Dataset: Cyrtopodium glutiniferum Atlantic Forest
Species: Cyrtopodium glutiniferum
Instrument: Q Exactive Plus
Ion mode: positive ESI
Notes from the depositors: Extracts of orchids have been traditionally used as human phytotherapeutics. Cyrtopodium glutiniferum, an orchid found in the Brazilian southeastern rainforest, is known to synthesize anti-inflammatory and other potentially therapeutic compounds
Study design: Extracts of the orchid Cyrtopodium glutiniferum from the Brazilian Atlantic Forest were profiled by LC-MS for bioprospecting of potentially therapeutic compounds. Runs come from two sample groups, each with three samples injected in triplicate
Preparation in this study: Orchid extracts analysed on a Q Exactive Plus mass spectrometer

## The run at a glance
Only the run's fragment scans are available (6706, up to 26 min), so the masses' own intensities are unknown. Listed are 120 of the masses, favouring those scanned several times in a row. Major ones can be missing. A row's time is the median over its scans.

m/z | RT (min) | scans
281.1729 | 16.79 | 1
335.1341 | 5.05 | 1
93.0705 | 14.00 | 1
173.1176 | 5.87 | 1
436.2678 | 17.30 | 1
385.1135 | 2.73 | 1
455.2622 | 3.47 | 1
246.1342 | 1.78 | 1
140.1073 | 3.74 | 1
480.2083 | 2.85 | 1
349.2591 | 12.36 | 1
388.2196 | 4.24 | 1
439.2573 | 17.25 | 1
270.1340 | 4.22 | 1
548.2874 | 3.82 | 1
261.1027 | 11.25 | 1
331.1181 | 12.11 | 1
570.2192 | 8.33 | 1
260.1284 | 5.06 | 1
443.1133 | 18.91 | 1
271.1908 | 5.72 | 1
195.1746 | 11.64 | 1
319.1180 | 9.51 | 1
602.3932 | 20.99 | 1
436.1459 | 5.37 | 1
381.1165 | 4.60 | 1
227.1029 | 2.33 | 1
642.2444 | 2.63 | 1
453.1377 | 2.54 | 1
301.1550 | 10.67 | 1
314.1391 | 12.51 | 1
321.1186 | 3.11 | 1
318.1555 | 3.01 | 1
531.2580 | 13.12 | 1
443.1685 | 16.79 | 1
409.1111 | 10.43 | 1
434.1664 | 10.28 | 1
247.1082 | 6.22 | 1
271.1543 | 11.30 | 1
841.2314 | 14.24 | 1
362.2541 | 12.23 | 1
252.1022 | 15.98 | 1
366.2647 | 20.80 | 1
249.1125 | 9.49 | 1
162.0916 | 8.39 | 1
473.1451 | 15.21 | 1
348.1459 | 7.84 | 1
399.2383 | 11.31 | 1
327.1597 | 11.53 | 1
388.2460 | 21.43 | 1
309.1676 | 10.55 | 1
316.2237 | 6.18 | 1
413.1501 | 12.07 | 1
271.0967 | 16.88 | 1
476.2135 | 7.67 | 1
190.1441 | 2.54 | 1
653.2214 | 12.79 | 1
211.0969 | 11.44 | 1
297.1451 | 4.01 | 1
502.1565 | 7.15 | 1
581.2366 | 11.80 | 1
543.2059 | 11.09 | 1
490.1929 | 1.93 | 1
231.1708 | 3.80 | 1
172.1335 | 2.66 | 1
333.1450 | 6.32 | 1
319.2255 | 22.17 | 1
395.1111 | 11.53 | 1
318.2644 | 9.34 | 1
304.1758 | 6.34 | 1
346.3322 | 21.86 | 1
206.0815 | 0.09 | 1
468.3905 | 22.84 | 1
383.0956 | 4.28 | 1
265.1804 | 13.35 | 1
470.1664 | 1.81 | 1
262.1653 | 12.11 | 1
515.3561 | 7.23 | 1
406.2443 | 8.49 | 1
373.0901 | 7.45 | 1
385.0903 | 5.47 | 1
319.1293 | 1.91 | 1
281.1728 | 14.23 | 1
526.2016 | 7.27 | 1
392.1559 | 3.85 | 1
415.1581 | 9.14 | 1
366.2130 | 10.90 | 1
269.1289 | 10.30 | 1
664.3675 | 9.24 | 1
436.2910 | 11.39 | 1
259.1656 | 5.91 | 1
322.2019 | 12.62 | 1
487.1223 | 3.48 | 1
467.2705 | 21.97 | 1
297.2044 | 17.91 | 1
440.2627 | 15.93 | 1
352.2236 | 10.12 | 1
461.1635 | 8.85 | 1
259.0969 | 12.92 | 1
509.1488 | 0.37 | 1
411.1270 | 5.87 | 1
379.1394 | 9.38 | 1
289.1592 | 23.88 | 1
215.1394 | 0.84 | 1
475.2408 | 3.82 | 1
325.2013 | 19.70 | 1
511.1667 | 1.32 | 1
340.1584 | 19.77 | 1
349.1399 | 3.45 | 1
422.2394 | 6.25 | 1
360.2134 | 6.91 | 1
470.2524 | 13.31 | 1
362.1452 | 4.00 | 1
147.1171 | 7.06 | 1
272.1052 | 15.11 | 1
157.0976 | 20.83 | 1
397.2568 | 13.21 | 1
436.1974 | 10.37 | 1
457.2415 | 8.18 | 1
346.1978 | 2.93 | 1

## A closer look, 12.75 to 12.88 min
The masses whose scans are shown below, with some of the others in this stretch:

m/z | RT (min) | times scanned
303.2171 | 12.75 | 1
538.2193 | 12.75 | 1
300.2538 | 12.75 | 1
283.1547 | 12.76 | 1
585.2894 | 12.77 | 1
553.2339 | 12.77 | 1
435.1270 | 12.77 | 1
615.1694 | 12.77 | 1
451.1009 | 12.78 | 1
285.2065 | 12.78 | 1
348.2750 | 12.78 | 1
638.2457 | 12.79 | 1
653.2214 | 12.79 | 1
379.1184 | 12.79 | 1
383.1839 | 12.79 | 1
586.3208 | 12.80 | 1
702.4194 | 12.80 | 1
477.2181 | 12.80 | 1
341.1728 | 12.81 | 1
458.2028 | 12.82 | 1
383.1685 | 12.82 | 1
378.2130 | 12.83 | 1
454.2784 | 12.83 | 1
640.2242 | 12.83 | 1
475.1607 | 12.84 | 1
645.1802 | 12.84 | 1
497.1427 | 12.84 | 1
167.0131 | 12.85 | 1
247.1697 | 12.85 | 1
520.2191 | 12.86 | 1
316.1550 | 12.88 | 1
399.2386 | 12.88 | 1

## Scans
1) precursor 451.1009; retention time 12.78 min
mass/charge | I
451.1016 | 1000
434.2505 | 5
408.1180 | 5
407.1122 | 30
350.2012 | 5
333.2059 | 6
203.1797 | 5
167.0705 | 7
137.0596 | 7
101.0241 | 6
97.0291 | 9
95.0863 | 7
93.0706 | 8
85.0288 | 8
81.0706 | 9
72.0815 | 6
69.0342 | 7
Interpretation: Tentative composition C22H20NaO9+. Estimated probability 0.73.
Annotated peaks: 69.0342 = C4H5O+; 81.0706 = C6H9+; 85.0288 = C4H5O2+; 93.0706 = C7H9+; 95.0863 = C7H11+; 97.0291 = C5H5O2+; 101.0241 = C4H5O3+; 137.0596 = C8H9O2+; 167.0705 = C9H11O3+; 407.1122 = C21H20NaO7+ (loss of CO2); 451.1016 = precursor
Chance of each structure for C22H20O9 [M+Na]+: COc1ccc(C2C(C(=O)O)=C(COC(C)=O)Oc3cc4c(cc32)OCO4)c(OC)c1, p=0.14; none of these, p=0.86

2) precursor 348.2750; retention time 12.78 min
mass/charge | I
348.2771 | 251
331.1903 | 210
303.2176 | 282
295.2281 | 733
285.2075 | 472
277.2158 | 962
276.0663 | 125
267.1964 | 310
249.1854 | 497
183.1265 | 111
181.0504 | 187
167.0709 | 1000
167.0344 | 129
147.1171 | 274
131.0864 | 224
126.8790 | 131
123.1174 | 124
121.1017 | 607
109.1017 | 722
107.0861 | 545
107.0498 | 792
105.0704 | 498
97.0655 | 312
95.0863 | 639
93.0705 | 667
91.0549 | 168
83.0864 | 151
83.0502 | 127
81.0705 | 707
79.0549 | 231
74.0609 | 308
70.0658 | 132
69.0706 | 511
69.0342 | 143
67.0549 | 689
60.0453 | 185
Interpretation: Tentative composition C18H38NO5+. Estimated probability 0.87.
Annotated peaks: 67.0549 = C5H7+; 69.0342 = C4H5O+; 69.0706 = C5H9+; 79.0549 = C6H7+; 81.0705 = C6H9+; 83.0502 = C5H7O+; 83.0864 = C6H11+; 91.0549 = C7H7+; 93.0705 = C7H9+; 95.0863 = C7H11+; 97.0655 = C6H9O+; 105.0704 = C8H9+; 107.0498 = C7H7O+; 107.0861 = C8H11+; 109.1017 = C8H13+; 121.1017 = C9H13+; 123.1174 = C9H15+; 131.0864 = C10H11+; 147.1171 = C11H15+; 167.0709 = C9H11O3+; 249.1854 = C16H25O2+; 267.1964 = C16H27O3+; 285.2075 = C16H29O4+; 295.2281 = C18H31O3+ (loss of 2 H2O + NH3); 303.2176 = C16H31O5+ (loss of C2H7N); 348.2771 = precursor

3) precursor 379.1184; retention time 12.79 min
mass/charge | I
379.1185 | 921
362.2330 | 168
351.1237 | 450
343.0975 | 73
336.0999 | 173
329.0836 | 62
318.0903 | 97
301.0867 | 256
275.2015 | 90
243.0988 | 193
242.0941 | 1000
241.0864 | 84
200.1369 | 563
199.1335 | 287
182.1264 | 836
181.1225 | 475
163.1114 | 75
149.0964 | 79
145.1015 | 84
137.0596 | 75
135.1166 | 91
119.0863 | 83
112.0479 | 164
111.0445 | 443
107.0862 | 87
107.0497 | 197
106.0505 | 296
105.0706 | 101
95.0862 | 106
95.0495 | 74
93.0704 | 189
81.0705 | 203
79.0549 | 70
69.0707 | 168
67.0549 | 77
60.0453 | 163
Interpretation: Tentative composition C22H19O6+.

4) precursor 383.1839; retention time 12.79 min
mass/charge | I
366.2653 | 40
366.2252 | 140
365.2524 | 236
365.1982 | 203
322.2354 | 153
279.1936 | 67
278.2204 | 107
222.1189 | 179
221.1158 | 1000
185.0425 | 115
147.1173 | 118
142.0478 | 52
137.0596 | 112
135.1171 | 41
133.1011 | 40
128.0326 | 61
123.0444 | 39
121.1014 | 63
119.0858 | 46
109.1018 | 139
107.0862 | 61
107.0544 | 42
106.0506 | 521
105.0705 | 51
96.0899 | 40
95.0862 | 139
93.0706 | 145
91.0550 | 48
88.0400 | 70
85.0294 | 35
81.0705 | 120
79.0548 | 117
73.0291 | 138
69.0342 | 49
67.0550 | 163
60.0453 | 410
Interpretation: Low-mass fragments fit 147.1173 C11H15+, 121.1014 C9H13+, 109.1018 C8H13+, 107.0862 C8H11+, 106.0506 C3H8NO3+, 105.0705 C8H9+, 95.0862 C7H11+, 93.0706 C7H9+, 88.0400 C3H6NO2+, 81.0705 C6H9+, 79.0548 C6H7+, 73.0291 C3H5O2+, 67.0550 C5H7+.

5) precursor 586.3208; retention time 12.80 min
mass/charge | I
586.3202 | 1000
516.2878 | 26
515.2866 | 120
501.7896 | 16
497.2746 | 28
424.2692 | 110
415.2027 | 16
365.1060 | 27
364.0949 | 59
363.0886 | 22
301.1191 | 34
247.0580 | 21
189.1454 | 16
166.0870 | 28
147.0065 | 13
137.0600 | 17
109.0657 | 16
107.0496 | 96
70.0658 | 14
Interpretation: Mass differences fit C6H10O5 to 424.2692. Low-mass fragments fit 109.0657 C7H9O+, 107.0496 C7H7O+, 70.0658 C4H8N+.

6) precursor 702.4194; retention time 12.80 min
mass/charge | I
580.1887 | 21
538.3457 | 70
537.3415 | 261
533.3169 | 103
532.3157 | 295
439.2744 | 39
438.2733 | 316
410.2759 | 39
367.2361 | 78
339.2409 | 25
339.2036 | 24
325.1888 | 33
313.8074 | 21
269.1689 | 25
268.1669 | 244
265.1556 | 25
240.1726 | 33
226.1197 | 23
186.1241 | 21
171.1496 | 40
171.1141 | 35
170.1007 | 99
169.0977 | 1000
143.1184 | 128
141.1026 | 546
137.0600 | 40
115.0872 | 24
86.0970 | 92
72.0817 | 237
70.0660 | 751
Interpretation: Low-mass fragments fit 169.0977 C8H13N2O2+, 143.1184 C7H15N2O+, 141.1026 C7H13N2O+, 86.0970 C5H12N+, 70.0660 C4H8N+. Possible markers: 70.0660 (proline immonium).

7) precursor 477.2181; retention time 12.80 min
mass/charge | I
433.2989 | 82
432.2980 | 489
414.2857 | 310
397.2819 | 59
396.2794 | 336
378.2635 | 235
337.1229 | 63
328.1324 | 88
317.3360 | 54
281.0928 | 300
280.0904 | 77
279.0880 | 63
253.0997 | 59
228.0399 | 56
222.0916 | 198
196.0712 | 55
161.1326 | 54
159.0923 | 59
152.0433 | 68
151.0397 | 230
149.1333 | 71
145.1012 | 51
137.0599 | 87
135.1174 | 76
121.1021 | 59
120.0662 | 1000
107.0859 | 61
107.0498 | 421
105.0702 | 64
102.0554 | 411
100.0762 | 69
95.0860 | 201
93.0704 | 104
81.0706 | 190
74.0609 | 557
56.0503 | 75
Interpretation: Ion C31H29N2O3+, likely [M+H]+ of C31H28N2O3; structure open. A better scan would help confirm this. Estimated probability 0.85.
Annotated peaks: 56.0503 = C3H6N+; 74.0609 = C3H8NO+; 81.0706 = C6H9+; 93.0704 = C7H9+; 95.0860 = C7H11+; 100.0762 = C5H10NO+; 102.0554 = C4H8NO2+; 105.0702 = C8H9+; 107.0498 = C7H7O+; 107.0859 = C8H11+; 120.0662 = C4H10NO3+; 121.1021 = C9H13+; 135.1174 = C10H15+; 137.0599 = C8H9O2+; 145.1012 = C11H13+; 149.1333 = C11H17+; 151.0397 = C8H7O3+; 159.0923 = C10H11N2+; 161.1326 = C12H17+; 222.0916 = C15H12NO+; 281.0928 = C16H13N2O3+

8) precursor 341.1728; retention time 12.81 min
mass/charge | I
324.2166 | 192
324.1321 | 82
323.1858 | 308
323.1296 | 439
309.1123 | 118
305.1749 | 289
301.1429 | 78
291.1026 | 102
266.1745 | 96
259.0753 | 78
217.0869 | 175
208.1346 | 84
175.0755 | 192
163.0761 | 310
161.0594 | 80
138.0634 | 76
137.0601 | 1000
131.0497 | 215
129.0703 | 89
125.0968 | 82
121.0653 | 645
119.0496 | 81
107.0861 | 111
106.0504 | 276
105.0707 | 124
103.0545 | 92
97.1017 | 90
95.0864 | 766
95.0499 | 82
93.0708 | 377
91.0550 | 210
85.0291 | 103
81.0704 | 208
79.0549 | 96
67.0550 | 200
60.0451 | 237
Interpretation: Tentative composition C16H30KO5+. Another ion of the same compound would help confirm this. Estimated probability 0.85.
Annotated peaks: 67.0550 = C5H7+; 79.0549 = C6H7+; 81.0704 = C6H9+; 85.0291 = C4H5O2+; 91.0550 = C7H7+; 93.0708 = C7H9+; 95.0499 = C6H7O+; 95.0864 = C7H11+; 97.1017 = C7H13+; 103.0545 = C8H7+; 105.0707 = C8H9+; 107.0861 = C8H11+; 119.0496 = C8H7O+; 121.0653 = C8H9O+; 125.0968 = C8H13O+; 129.0703 = C10H9+; 131.0497 = C9H7O+; 137.0601 = C8H9O2+; 163.0761 = C10H11O2+; 301.1429 = C13H26KO5+ (loss of C3H4)

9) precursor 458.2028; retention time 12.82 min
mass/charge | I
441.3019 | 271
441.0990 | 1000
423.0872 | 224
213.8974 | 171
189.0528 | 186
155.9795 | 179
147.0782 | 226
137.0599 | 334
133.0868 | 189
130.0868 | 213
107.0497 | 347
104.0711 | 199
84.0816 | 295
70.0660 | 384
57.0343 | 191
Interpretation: Low-mass fragments fit 133.0868 C6H13O3+, 130.0868 C6H12NO2+, 107.0497 C7H7O+, 104.0711 C4H10NO2+, 84.0816 C5H10N+, 57.0343 C3H5O+. Possible markers: 133.0868 (polyethylene glycol unit), 84.0816 (lysine or pipecolate immonium).

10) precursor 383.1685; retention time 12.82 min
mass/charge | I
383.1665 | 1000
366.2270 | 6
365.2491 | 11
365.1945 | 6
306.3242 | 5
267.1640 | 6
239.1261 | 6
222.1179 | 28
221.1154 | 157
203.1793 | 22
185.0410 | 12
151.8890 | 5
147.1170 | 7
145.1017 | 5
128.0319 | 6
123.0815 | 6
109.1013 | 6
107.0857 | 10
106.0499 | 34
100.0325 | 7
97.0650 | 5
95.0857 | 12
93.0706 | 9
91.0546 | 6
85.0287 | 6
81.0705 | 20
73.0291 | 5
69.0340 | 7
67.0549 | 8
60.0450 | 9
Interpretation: Mass differences fit C6H10O5 to 221.1154. Low-mass fragments fit 107.0857 C8H11+, 95.0857 C7H11+, 93.0706 C7H9+, 81.0705 C6H9+, 60.0450 C2H6NO+.

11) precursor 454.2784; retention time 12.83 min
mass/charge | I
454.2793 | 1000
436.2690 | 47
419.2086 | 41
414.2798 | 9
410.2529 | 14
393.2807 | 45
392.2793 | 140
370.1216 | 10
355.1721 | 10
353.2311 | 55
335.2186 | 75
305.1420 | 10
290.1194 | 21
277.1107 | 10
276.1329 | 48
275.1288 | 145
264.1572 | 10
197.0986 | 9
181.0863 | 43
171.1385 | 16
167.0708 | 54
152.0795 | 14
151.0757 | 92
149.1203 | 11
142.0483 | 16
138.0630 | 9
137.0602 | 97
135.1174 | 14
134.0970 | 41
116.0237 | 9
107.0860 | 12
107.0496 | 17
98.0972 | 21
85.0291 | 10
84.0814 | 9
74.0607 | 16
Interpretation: Ion C22H41NNaO7+, likely [M+Na]+ of C22H41NO7; structure open. Estimated probability 0.95.
Annotated peaks: 74.0607 = C3H8NO+; 84.0814 = C5H10N+; 85.0291 = C4H5O2+; 98.0972 = C6H12N+; 107.0496 = C7H7O+; 107.0860 = C8H11+; 134.0970 = C9H12N+; 135.1174 = C10H15+; 137.0602 = C8H9O2+; 142.0483 = C4H9NNaO3+; 151.0757 = C9H11O2+; 167.0708 = C9H11O3+; 171.1385 = C10H19O2+; 181.0863 = C10H13O3+; 353.2311 = C18H34NaO5+; 392.2793 = C21H39NNaO4+ (loss of CH2O3); 410.2529 = C20H37NNaO6+ (loss of C2H4O); 436.2690 = C22H39NNaO6+ (loss of H2O); 454.2793 = precursor

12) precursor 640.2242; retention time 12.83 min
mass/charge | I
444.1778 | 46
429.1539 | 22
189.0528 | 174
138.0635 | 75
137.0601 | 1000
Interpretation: Ion C29H38NO15+, likely [M+NH4]+ of C29H34O15; structure open. Another ion of the same compound would help confirm this. Estimated probability 0.89.
Annotated peaks: 137.0601 = C8H9O2+

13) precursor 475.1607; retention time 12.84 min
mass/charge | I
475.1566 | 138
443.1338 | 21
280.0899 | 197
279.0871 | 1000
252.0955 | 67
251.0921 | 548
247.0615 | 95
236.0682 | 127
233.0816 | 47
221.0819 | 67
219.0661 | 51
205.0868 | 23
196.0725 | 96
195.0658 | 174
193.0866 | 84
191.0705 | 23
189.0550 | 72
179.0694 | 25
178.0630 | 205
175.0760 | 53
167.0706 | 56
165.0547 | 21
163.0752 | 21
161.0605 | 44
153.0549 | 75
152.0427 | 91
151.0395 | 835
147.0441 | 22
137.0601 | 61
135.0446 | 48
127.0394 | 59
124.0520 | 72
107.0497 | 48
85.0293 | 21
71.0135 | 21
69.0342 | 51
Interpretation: Tentative composition C24H27O10+. Estimated probability 0.82.
Annotated peaks: 69.0342 = C4H5O+; 107.0497 = C7H7O+; 127.0394 = C6H7O3+; 135.0446 = C8H7O2+; 137.0601 = C8H9O2+; 151.0395 = C8H7O3+; 153.0549 = C8H9O3+; 161.0605 = C10H9O2+; 167.0706 = C9H11O3+; 175.0760 = C11H11O2+; 178.0630 = C10H10O3+•; 189.0550 = C11H9O3+; 193.0866 = C11H13O3+; 195.0658 = C10H11O4+; 219.0661 = C12H11O4+; 221.0819 = C12H13O4+; 233.0816 = C13H13O4+; 247.0615 = C13H11O5+; 251.0921 = C13H15O5+; 279.0871 = C14H15O6+

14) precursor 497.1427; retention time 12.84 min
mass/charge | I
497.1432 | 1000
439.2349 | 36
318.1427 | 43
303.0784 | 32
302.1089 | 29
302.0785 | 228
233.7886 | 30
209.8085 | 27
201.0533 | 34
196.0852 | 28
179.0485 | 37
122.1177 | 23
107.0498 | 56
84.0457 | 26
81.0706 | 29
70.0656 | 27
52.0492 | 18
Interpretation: Low-mass fragments fit 107.0498 C7H7O+, 81.0706 C6H9+, 70.0656 C4H8N+.

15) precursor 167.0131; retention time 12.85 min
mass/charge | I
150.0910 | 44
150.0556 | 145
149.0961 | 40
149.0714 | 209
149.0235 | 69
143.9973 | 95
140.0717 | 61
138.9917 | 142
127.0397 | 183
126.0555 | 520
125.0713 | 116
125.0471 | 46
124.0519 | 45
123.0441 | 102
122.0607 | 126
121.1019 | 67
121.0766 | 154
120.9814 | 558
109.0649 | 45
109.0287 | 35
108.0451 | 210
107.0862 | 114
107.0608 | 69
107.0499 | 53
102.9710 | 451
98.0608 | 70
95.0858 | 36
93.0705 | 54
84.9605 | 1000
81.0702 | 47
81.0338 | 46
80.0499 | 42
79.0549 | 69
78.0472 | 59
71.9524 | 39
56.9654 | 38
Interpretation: Probably not a sample metabolite as such: calcium adduct ion, CaC5H7N2O2+. Estimated probability 0.65.

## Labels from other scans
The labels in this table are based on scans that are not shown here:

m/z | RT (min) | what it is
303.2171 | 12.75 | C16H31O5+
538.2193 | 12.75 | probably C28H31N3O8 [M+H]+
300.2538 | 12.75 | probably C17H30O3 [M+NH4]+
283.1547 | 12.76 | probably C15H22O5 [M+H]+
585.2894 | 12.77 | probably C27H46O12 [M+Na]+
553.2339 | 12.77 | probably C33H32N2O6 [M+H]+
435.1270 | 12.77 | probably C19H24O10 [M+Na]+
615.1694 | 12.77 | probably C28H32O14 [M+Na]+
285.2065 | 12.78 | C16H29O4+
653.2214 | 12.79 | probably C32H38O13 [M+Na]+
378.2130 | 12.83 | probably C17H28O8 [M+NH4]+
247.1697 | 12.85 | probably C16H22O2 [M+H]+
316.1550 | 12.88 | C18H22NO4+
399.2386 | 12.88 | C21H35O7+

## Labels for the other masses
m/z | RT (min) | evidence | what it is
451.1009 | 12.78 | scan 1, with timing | tentatively C22H20NaO9+, though it may just be [M+K]+ of the molecule that gives 435.1270 (C19H24O10)
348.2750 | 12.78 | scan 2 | tentatively C18H38NO5+
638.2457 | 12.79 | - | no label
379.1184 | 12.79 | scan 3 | tentatively C22H19O6+
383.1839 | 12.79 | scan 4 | no label
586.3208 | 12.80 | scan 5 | no label
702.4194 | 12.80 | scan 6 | no label
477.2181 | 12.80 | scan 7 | probably C31H28N2O3 [M+H]+
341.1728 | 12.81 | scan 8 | tentatively C16H30KO5+
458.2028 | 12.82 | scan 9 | no label
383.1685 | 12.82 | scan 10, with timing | probably [M+Na]+ of the molecule that gives 378.2130 (C17H28O8)
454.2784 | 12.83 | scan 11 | probably C22H41NO7 [M+Na]+
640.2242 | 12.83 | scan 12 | probably C29H34O15 [M+NH4]+
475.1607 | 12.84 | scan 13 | tentatively C24H27O10+
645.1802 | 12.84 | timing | probably [M+Na]+ of the molecule that gives 640.2242 (C29H34O15)
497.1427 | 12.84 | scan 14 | no label
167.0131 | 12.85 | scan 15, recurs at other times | probably a calcium adduct ion (perhaps background, or a peak's tail)
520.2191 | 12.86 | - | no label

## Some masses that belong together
- At 12.83 min, 2 masses probably come from one molecule, C17H28O8: 378.2130 [M+NH4]+ and 383.1685 [M+Na]+.
- At 12.83 min, 2 masses probably come from one molecule, C29H34O15: 640.2242 [M+NH4]+ and 645.1802 [M+Na]+.